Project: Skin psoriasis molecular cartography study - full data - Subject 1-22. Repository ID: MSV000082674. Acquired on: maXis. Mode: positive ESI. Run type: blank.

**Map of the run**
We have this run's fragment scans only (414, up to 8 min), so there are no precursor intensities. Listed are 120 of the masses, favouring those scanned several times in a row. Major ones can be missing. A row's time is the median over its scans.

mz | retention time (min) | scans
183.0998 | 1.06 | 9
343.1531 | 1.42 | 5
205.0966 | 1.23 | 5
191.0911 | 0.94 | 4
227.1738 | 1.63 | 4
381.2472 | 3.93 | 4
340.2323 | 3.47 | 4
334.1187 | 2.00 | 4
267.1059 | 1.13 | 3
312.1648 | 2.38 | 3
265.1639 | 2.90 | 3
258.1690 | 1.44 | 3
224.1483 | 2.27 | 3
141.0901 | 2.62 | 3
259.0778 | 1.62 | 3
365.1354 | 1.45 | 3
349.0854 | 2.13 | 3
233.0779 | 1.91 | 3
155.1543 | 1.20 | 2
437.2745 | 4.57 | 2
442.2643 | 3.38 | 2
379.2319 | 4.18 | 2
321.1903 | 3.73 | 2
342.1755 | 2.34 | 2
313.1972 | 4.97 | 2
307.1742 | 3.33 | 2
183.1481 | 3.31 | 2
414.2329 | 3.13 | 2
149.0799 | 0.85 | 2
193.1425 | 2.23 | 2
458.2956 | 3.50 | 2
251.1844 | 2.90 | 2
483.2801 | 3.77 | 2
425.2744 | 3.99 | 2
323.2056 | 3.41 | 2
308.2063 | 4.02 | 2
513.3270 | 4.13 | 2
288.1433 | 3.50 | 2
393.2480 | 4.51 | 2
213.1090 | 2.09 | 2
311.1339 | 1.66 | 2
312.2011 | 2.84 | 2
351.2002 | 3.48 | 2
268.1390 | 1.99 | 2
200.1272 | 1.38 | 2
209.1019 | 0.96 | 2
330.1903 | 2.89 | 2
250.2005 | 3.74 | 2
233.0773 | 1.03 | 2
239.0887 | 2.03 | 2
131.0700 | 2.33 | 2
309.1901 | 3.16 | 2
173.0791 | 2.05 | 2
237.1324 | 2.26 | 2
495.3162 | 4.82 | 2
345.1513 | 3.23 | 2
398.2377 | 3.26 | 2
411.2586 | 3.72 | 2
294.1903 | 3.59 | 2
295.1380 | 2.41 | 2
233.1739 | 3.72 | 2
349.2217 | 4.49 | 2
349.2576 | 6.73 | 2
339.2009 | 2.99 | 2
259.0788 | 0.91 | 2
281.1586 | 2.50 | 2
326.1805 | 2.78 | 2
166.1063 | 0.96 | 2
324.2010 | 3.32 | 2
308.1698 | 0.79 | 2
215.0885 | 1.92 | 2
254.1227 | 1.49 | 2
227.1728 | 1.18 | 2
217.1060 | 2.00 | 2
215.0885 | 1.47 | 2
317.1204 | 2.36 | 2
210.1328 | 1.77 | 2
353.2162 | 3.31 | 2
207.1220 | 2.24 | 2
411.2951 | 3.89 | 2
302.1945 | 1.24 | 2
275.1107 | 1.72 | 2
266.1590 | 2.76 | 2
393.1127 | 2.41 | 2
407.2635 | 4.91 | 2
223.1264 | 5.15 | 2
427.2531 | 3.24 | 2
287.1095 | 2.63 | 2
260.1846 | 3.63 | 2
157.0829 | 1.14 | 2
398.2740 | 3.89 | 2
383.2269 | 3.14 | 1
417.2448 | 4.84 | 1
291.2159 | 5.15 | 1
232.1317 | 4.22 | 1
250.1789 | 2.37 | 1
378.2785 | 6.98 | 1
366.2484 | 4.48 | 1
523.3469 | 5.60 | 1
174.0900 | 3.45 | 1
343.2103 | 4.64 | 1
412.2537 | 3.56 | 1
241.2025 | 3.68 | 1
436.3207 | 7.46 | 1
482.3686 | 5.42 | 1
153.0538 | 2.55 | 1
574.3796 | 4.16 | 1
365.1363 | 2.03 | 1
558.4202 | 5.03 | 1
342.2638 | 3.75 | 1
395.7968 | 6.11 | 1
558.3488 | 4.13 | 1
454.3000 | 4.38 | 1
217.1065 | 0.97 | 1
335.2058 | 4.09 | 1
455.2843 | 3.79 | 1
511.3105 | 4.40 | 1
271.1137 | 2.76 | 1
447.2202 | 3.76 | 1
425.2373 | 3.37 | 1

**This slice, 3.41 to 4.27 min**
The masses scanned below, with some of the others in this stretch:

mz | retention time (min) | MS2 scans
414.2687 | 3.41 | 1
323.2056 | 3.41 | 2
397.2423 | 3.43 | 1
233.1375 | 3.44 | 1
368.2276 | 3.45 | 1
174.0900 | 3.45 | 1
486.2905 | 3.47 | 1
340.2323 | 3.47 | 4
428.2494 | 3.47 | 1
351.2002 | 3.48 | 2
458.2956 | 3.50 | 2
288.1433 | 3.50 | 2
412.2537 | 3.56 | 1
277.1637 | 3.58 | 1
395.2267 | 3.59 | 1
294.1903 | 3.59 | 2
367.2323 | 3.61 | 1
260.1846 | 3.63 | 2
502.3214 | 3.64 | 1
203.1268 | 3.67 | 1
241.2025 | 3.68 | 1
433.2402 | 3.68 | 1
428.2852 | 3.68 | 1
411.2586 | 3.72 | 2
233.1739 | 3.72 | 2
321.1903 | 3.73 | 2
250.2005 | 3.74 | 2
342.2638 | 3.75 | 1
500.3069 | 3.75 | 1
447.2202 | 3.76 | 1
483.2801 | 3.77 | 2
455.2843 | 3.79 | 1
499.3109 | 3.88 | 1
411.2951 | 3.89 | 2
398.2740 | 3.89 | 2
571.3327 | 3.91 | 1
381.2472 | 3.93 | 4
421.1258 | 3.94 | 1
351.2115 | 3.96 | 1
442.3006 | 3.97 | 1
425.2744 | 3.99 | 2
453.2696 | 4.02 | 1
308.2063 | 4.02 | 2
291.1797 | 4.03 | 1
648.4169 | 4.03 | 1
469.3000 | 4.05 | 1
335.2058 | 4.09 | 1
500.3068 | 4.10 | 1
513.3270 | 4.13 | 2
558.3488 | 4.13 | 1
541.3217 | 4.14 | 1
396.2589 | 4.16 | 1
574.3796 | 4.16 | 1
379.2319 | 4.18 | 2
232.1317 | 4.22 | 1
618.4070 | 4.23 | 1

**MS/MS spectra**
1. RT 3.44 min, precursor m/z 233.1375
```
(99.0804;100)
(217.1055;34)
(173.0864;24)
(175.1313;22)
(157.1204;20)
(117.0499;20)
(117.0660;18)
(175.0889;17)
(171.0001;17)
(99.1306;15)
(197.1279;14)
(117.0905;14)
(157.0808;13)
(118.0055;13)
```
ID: Tentative composition C11H21O5+.

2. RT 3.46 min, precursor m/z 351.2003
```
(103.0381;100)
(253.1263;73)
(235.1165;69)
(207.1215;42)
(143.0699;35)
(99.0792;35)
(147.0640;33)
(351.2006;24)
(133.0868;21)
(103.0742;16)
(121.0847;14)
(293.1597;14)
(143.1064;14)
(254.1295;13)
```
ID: Tentative composition C16H31O8+. This ion alone may not settle the call. (p = 0.90).
Peak formulas, by exact mass:
293.1597 C13H25O7+ (C3H6O lost)
253.1263 C10H21O7+ (C6H10O lost)
235.1165 C10H19O6+
207.1215 C9H19O5+
147.0640 C6H11O4+
143.1064 C8H15O2+
143.0699 C7H11O3+
133.0868 C6H13O3+
121.0847 C5H13O3+
103.0742 C5H11O2+
103.0381 C4H7O3+
99.0792 C6H11O+

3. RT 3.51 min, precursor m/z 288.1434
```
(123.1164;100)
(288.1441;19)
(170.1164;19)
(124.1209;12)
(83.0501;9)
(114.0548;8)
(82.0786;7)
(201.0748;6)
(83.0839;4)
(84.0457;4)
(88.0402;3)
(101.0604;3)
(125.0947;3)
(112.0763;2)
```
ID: Tentative composition C13H22NO6+. (p = 0.53).
Peak formulas, by exact mass:
288.1441 C13H22NO6+ (precursor)
201.0748 C9H13O5+ (C4H9NO lost)
170.1164 C9H16NO2+
123.1164 C9H15+
114.0548 C5H8NO2+
83.0501 C5H7O+

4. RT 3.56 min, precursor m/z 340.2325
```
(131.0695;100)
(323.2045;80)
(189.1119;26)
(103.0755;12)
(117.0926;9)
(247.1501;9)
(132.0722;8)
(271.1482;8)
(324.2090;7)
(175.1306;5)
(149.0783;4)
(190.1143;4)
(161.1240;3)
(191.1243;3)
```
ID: Neutral losses: NH3 to 323.2045. Candidate ion formulas, none certain: C15H34NO7+ 0.64. If right, neutral C15H30O7, [M+NH4]+. If C15H34NO7+: fragments: 323.2045 C15H31O7+, 131.0695 C6H11O3+, 103.0755 C5H11O2+. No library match.

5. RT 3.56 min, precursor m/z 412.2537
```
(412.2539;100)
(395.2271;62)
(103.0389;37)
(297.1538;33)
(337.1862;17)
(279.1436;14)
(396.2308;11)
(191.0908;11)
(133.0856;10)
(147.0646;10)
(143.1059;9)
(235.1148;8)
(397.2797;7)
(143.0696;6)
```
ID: Ion C18H38NO9+, likely [M+NH4]+ of C18H34O9; structure open. (p = 0.95).
Peak formulas, by exact mass:
412.2539 C18H38NO9+ (precursor)
395.2271 C18H35O9+ (NH3 lost)
337.1862 C15H29O8+ (C3H9NO lost)
297.1538 C12H25O8+
279.1436 C12H23O7+
191.0908 C8H15O5+
147.0646 C6H11O4+
143.1059 C8H15O2+
143.0696 C7H11O3+
133.0856 C6H13O3+
103.0389 C4H7O3+

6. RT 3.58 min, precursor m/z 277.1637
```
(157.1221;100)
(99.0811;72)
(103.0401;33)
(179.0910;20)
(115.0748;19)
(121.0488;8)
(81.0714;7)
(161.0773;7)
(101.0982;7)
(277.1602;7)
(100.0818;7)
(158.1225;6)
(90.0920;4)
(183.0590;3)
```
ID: Ion C13H25O6+, likely [M+H]+ of C13H24O6; structure open. (p = 0.92).
Peak formulas, by exact mass:
179.0910 C7H15O5+ (C6H10O lost)
157.1221 C9H17O2+
121.0488 C4H9O4+
115.0748 C6H11O2+
103.0401 C4H7O3+
99.0811 C6H11O+

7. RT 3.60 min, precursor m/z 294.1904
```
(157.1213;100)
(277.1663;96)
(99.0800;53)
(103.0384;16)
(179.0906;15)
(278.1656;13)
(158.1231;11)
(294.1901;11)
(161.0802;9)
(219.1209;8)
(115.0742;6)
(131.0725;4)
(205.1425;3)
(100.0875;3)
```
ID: Appears at about the same time as scan 6, and the two masses fit one molecule, C13H24O6, as [M+H]+ there and [M+NH4]+ here. That would make the ion C13H28NO6+.
Peak formulas, by exact mass:
277.1663 C13H25O6+ (NH3 lost)
219.1209 C10H19O5+ (C3H9NO lost)
179.0906 C7H15O5+
161.0802 C7H13O4+
157.1213 C9H17O2+
115.0742 C6H11O2+
103.0384 C4H7O3+
99.0800 C6H11O+

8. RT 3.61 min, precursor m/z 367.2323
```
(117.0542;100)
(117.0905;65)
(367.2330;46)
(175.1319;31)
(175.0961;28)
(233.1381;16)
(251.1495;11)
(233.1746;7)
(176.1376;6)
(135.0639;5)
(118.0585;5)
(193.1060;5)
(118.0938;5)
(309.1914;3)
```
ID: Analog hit: PPG (5) | CC(O)COC(C)COC(C)COC(C)COC(C)CO | [M+H]+ | delta +58.0055 | +C2H2O2. That gives C17H34O8 ([M+H]+). The formula is firmer than the structure.
Peak formulas, by exact mass:
367.2330 C17H35O8+ (precursor)
233.1381 C11H21O5+
175.1319 C9H19O3+
175.0961 C8H15O4+
117.0905 C6H13O2+
117.0542 C5H9O3+

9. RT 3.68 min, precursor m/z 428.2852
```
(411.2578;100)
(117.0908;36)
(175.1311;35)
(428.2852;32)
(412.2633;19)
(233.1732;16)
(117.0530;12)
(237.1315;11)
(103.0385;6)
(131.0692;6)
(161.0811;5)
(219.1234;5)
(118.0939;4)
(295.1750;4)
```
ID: Ion C19H42NO9+, likely [M+NH4]+ of C19H38O9; structure open. (p = 0.94).
Peak formulas, by exact mass:
428.2852 C19H42NO9+ (precursor)
411.2578 C19H39O9+ (NH3 lost)
237.1315 C10H21O6+
233.1732 C12H25O4+
219.1234 C10H19O5+
161.0811 C7H13O4+
131.0692 C6H11O3+
117.0908 C6H13O2+
103.0385 C4H7O3+

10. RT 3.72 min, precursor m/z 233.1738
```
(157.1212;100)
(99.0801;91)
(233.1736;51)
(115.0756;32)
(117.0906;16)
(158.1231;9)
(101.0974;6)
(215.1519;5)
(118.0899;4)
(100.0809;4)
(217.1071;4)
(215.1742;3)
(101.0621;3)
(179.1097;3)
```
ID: Tentative composition C12H25O4+. This ion alone may not settle the call. (p = 0.83).
Peak formulas, by exact mass:
233.1736 C12H25O4+ (precursor)
157.1212 C9H17O2+ (C3H8O2 lost)
117.0906 C6H13O2+
115.0756 C6H11O2+
99.0801 C6H11O+

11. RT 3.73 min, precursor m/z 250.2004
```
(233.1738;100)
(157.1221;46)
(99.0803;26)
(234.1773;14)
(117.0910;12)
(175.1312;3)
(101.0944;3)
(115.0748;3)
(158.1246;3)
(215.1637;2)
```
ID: Ion C12H28NO4+, likely [M+NH4]+ of C12H24O4; structure open. (p = 0.97).
Peak formulas, by exact mass:
233.1738 C12H25O4+ (NH3 lost)
157.1221 C9H17O2+
117.0910 C6H13O2+
99.0803 C6H11O+

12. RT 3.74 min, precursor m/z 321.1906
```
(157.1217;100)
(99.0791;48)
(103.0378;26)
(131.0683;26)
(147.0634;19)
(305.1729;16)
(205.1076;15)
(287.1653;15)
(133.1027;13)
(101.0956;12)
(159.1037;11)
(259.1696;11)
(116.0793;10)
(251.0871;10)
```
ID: Fragments with one fitting formula: 103.0378 C4H7O3+. Formula: undetermined. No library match.

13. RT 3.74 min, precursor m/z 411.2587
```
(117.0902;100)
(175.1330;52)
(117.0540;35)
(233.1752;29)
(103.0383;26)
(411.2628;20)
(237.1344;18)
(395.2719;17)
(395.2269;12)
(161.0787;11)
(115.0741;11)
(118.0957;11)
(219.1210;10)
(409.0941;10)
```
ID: Comes out with scan 9, and the two masses fit one molecule, C19H38O9, as [M+NH4]+ there and [M+H]+ here. That would make the ion C19H39O9+.
Peak formulas, by exact mass:
411.2628 C19H39O9+ (precursor)
395.2269 C18H35O9+ (CH4 lost)
237.1344 C10H21O6+
233.1752 C12H25O4+
219.1210 C10H19O5+
175.1330 C9H19O3+
117.0902 C6H13O2+
117.0540 C5H9O3+
115.0741 C6H11O2+
103.0383 C4H7O3+

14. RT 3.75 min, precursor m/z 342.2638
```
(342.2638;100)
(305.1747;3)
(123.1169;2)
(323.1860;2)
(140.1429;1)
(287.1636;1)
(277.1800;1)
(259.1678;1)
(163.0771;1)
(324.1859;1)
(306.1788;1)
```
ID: Fragments with one fitting formula: 140.1429 C9H18N+, 123.1169 C9H15+. Formula: undetermined. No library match.

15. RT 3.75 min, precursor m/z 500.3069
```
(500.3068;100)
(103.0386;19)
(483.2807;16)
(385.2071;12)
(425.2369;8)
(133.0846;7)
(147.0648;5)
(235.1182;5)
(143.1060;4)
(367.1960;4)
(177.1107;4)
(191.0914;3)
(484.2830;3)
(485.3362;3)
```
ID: Neutral losses: NH3 to 483.2807. Candidate ion formulas, none certain: C22H46NO11+ 0.78; C26H46NO6S+ 0.09. If right, neutral C22H42O11, [M+NH4]+. If C22H46NO11+: assigned product ions: 483.2807 C22H43O11+, 425.2369 C19H37O10+, 385.2071 C16H33O10+, 367.1960 C16H31O9+, 235.1182 C10H19O6+, 191.0914 C8H15O5+, 177.1107 C8H17O4+, 147.0648 C6H11O4+, 143.1060 C8H15O2+, 133.0846 C6H13O3+, 103.0386 C4H7O3+. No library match.

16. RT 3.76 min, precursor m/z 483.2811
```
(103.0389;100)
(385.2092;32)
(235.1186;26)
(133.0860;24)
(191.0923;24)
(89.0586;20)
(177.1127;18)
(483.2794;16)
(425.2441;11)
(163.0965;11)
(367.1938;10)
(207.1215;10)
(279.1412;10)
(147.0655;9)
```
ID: Ion C22H43O11+, likely [M+H]+ of C22H42O11; structure open. A better scan would help confirm this. (p = 0.77).
Peak formulas, by exact mass:
483.2794 C22H43O11+ (precursor)
385.2092 C16H33O10+ (C6H10O lost)
367.1938 C16H31O9+
235.1186 C10H19O6+
207.1215 C9H19O5+
191.0923 C8H15O5+
177.1127 C8H17O4+
163.0965 C7H15O4+
147.0655 C6H11O4+
133.0860 C6H13O3+
103.0389 C4H7O3+
89.0586 C4H9O2+
Structure candidates for C22H42O11 [M+H]+, most likely first:
CCCCCC(=O)OCCOCCOCCOCCOCCOCCOCCOCC(=O)O: 22%
CC(=O)OCCOCCOCCOCCOCCOCCOCCOCC(=O)OC(C)(C)C: 3%
none of these: 75%

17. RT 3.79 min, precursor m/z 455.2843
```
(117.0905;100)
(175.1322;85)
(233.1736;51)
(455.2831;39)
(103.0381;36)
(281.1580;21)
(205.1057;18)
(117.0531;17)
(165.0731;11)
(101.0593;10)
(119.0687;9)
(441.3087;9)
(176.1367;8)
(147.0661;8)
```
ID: Ion C21H43O10+, likely [M+H]+ of C21H42O10; structure open. (p = 0.96).
Peak formulas, by exact mass:
455.2831 C21H43O10+ (precursor)
281.1580 C12H25O7+
233.1736 C12H25O4+
205.1057 C9H17O5+
175.1322 C9H19O3+
147.0661 C6H11O4+
117.0905 C6H13O2+
103.0381 C4H7O3+
101.0593 C5H9O2+

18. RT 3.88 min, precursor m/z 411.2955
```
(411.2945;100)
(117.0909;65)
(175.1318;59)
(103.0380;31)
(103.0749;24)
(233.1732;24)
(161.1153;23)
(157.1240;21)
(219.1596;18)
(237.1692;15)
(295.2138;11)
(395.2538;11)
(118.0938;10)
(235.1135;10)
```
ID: Ion C20H43O8+, likely [M+H]+ of C20H42O8; structure open. (p = 0.87).
Peak formulas, by exact mass:
411.2945 C20H43O8+ (precursor)
237.1692 C11H25O5+
233.1732 C12H25O4+
219.1596 C11H23O4+
175.1318 C9H19O3+
117.0909 C6H13O2+
103.0749 C5H11O2+
103.0380 C4H7O3+

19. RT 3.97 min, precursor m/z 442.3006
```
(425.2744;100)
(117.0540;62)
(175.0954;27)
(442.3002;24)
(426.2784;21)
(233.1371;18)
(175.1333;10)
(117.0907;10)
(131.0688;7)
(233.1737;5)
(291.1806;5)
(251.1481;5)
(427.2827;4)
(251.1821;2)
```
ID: Ion C20H44NO9+, likely [M+NH4]+ of C20H40O9; structure open. (p = 0.97).
Peak formulas, by exact mass:
425.2744 C20H41O9+ (NH3 lost)
251.1481 C11H23O6+
233.1737 C12H25O4+
233.1371 C11H21O5+
175.1333 C9H19O3+
175.0954 C8H15O4+
117.0907 C6H13O2+
117.0540 C5H9O3+
Structure candidates for C20H40O9 [M+NH4]+, most likely first:
CC(O)COC(C)COC(C)COC(C)COC(C)COC(C)COCC(=O)O (in silico): 15%
CC(CO)OCC(C)OCC(C)OCC(C)OCC(C)OCC(C)OCC(=O)O (in silico): 5%
none of these: 80%

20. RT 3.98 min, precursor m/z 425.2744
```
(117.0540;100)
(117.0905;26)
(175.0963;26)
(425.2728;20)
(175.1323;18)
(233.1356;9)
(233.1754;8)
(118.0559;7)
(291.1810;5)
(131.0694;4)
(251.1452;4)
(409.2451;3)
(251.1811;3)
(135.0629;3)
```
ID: Comes out with scan 19, and together they fit one molecule, C20H40O9, as [M+NH4]+ there and [M+H]+ here. That would make the ion C20H41O9+.
Peak formulas, by exact mass:
425.2728 C20H41O9+ (precursor)
291.1810 C14H27O6+
233.1754 C12H25O4+
175.1323 C9H19O3+
175.0963 C8H15O4+
117.0905 C6H13O2+
117.0540 C5H9O3+
Structure candidates for C20H40O9 [M+H]+, most likely first:
CC(O)COC(C)COC(C)COC(C)COC(C)COC(C)COCC(=O)O (in silico): 14%
CC(CO)OCC(C)OCC(C)OCC(C)OCC(C)OCC(C)OCC(=O)O (in silico): 3%
none of these: 83%

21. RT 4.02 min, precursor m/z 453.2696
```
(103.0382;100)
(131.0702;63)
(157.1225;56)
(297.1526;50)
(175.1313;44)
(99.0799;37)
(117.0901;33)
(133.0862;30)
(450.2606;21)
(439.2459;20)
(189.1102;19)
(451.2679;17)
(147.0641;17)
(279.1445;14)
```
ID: Ion formula C21H41O10+; adduct and structure open. (p = 0.97).
Peak formulas, by exact mass:
297.1526 C12H25O8+
279.1445 C12H23O7+
175.1313 C9H19O3+
157.1225 C9H17O2+
147.0641 C6H11O4+
133.0862 C6H13O3+
131.0702 C6H11O3+
117.0901 C6H13O2+
103.0382 C4H7O3+
99.0799 C6H11O+

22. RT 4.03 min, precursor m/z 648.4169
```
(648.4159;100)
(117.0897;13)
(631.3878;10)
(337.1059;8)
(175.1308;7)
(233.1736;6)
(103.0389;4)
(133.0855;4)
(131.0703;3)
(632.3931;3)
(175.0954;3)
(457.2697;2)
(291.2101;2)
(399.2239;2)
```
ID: Neutral losses: NH3 to 631.3878. Fragments with one fitting formula: 103.0389 C4H7O3+. Formula: undetermined. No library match.

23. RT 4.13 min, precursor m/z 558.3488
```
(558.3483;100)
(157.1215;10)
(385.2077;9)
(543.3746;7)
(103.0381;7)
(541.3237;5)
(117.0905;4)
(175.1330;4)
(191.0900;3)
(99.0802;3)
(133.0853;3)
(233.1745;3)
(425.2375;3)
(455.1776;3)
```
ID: Ion C25H52NO12+, likely [M+NH4]+ of C25H48O12; structure open. (p = 0.97).
Peak formulas, by exact mass:
558.3483 C25H52NO12+ (precursor)
541.3237 C25H49O12+ (NH3 lost)
425.2375 C19H37O10+
385.2077 C16H33O10+
233.1745 C12H25O4+
191.0900 C8H15O5+
175.1330 C9H19O3+
157.1215 C9H17O2+
133.0853 C6H13O3+
117.0905 C6H13O2+
103.0381 C4H7O3+
99.0802 C6H11O+

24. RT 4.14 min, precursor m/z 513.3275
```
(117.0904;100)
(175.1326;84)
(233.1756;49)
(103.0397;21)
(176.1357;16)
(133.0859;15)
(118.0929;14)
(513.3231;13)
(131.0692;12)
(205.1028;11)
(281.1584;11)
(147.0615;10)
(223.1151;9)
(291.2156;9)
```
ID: Ion C24H49O11+, likely [M+H]+ of C24H48O11; structure open. (p = 0.89).
Peak formulas, by exact mass:
513.3231 C24H49O11+ (precursor)
291.2156 C15H31O5+
281.1584 C12H25O7+
233.1756 C12H25O4+
175.1326 C9H19O3+
133.0859 C6H13O3+
131.0692 C6H11O3+
117.0904 C6H13O2+
103.0397 C4H7O3+

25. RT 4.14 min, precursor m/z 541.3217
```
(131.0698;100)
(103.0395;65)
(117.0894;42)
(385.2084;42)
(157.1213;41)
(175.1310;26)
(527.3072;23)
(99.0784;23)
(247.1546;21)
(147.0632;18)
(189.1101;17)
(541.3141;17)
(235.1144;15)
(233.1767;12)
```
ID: Comes out with scan 23, and the two masses fit one molecule, C25H48O12, as [M+NH4]+ there and [M+H]+ here. The ion is then C25H49O12+.
Peak formulas, by exact mass:
527.3072 C24H47O12+ (CH2 lost)
385.2084 C16H33O10+
247.1546 C12H23O5+
157.1213 C9H17O2+
131.0698 C6H11O3+
103.0395 C4H7O3+

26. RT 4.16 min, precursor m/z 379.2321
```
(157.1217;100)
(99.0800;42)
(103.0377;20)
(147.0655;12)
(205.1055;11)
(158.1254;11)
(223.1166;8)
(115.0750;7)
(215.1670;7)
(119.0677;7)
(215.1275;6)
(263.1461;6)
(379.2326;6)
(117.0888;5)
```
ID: Ion C18H35O8+, likely [M+H]+ of C18H34O8; structure open. (p = 0.83).
Peak formulas, by exact mass:
379.2326 C18H35O8+ (precursor)
223.1166 C9H19O6+
215.1275 C11H19O4+
205.1055 C9H17O5+
157.1217 C9H17O2+
147.0655 C6H11O4+
115.0750 C6H11O2+
103.0377 C4H7O3+
99.0800 C6H11O+

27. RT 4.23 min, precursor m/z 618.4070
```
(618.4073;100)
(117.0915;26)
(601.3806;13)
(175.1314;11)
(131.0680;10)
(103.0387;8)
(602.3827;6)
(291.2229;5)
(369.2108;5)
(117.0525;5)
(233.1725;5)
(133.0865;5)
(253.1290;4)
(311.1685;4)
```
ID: Neutral losses: NH3 to 601.3806. Fragments with one fitting formula: 133.0865 C6H13O3+, 117.0915 C6H13O2+, 103.0387 C4H7O3+. Formula: undetermined. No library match.

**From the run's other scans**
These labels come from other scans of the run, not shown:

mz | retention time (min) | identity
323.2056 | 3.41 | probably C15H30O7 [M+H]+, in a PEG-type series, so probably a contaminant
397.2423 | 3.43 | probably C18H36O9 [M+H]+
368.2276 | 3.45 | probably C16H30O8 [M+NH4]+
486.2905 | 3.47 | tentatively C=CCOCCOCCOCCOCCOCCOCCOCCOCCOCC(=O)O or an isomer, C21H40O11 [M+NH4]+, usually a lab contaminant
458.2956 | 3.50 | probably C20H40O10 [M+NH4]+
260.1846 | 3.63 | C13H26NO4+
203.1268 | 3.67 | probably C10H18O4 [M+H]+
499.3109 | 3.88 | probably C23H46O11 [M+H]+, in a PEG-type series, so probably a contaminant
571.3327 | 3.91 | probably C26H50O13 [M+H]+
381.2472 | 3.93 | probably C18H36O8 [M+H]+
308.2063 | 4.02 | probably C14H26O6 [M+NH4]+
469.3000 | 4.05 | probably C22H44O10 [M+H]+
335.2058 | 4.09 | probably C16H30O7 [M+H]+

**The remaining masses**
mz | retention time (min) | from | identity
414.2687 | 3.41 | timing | probably [M+NH4]+ of the molecule that gives 397.2423 (C18H36O9)
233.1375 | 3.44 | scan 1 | tentatively C11H21O5+
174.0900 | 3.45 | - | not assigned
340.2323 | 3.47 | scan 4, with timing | probably [M+NH4]+ of the molecule that gives 323.2056 (C15H30O7), in a PEG-type series, so probably a contaminant
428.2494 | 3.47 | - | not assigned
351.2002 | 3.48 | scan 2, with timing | probably [M+H]+ of the molecule that gives 368.2276 (C16H30O8)
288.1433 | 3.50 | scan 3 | tentatively C13H22NO6+
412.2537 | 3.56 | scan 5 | probably C18H34O9 [M+NH4]+
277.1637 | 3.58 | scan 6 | probably C13H24O6 [M+H]+
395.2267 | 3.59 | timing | probably [M+H]+ of the molecule that gives 412.2537 (C18H34O9)
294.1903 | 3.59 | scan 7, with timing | probably [M+NH4]+ of the molecule that gives 277.1637 (C13H24O6)
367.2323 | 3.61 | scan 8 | probably C17H34O8 [M+H]+, in a PEG-type series, so probably a contaminant
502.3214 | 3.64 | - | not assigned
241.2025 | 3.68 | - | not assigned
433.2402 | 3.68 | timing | probably [M+Na]+ of the molecule that gives 428.2852 (C19H38O9)
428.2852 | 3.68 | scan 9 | probably C19H38O9 [M+NH4]+
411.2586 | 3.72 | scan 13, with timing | probably [M+H]+ of the molecule that gives 428.2852 (C19H38O9)
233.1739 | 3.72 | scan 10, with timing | probably [M+H]+ of the molecule that gives 250.2005 (C12H24O4)
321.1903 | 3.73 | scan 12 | not assigned
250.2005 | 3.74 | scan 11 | probably C12H24O4 [M+NH4]+
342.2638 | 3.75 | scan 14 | not assigned
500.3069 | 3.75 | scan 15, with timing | probably [M+NH4]+ of the molecule that gives 483.2801 (C22H42O11)
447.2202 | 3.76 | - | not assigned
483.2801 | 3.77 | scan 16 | probably C22H42O11 [M+H]+
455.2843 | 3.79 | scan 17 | probably C21H42O10 [M+H]+, in a PEG-type series, so probably a contaminant
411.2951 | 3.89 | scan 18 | probably C20H42O8 [M+H]+
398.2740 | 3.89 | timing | probably [M+NH4]+ of the molecule that gives 381.2472 (C18H36O8)
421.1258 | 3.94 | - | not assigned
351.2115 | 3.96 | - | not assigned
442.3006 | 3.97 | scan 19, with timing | probably [M+NH4]+ of the molecule that gives 425.2744 (C20H40O9)
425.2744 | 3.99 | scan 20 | probably C20H40O9 [M+H]+
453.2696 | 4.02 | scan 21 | C21H41O10+
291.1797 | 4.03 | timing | probably [M+H]+ of the molecule that gives 308.2063 (C14H26O6)
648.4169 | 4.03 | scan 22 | not assigned
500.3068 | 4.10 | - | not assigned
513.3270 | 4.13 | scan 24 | probably C24H48O11 [M+H]+
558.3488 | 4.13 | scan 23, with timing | probably [M+NH4]+ of the molecule that gives 541.3217 (C25H48O12)
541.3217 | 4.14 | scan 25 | probably C25H48O12 [M+H]+
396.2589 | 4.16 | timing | probably [M+NH4]+ of the molecule that gives 379.2319 (C18H34O8)
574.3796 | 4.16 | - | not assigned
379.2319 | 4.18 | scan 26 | probably C18H34O8 [M+H]+
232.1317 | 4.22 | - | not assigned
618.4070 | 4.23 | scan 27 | not assigned

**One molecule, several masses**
- At 3.41 min, 2 masses probably come from one molecule, C15H30O7, in a PEG-type series, so probably a contaminant: 323.2056 [M+H]+ and 340.2323 [M+NH4]+.
- At 3.43 min, 2 masses probably come from one molecule, C18H36O9: 397.2423 [M+H]+ and 414.2687 [M+NH4]+.
- At 3.45 min, 2 masses probably come from one molecule, C16H30O8: 368.2276 [M+NH4]+ and 351.2002 [M+H]+.
- At 3.56 min, 2 masses probably come from one molecule, C18H34O9: 412.2537 [M+NH4]+ and 395.2267 [M+H]+.
- At 3.58 min, 2 masses probably come from one molecule, C13H24O6: 277.1637 [M+H]+ and 294.1903 [M+NH4]+.
- At 3.68 min, 3 masses probably come from one molecule, C19H38O9: 428.2852 [M+NH4]+, 411.2586 [M+H]+ and 433.2402 [M+Na]+.
- At 3.74 min, 2 masses probably come from one molecule, C12H24O4: 250.2005 [M+NH4]+ and 233.1739 [M+H]+.
- At 3.77 min, 2 masses probably come from one molecule, C22H42O11: 483.2801 [M+H]+ and 500.3069 [M+NH4]+.
- At 3.93 min, 2 masses probably come from one molecule, C18H36O8: 381.2472 [M+H]+ and 398.2740 [M+NH4]+.
- At 3.99 min, 2 masses probably come from one molecule, C20H40O9: 425.2744 [M+H]+ and 442.3006 [M+NH4]+.
- At 4.02 min, 2 masses probably come from one molecule, C14H26O6: 308.2063 [M+NH4]+ and 291.1797 [M+H]+.
- At 4.14 min, 2 masses probably come from one molecule, C25H48O12: 541.3217 [M+H]+ and 558.3488 [M+NH4]+.
- At 4.18 min, 2 masses probably come from one molecule, C18H34O8: 379.2319 [M+H]+ and 396.2589 [M+NH4]+.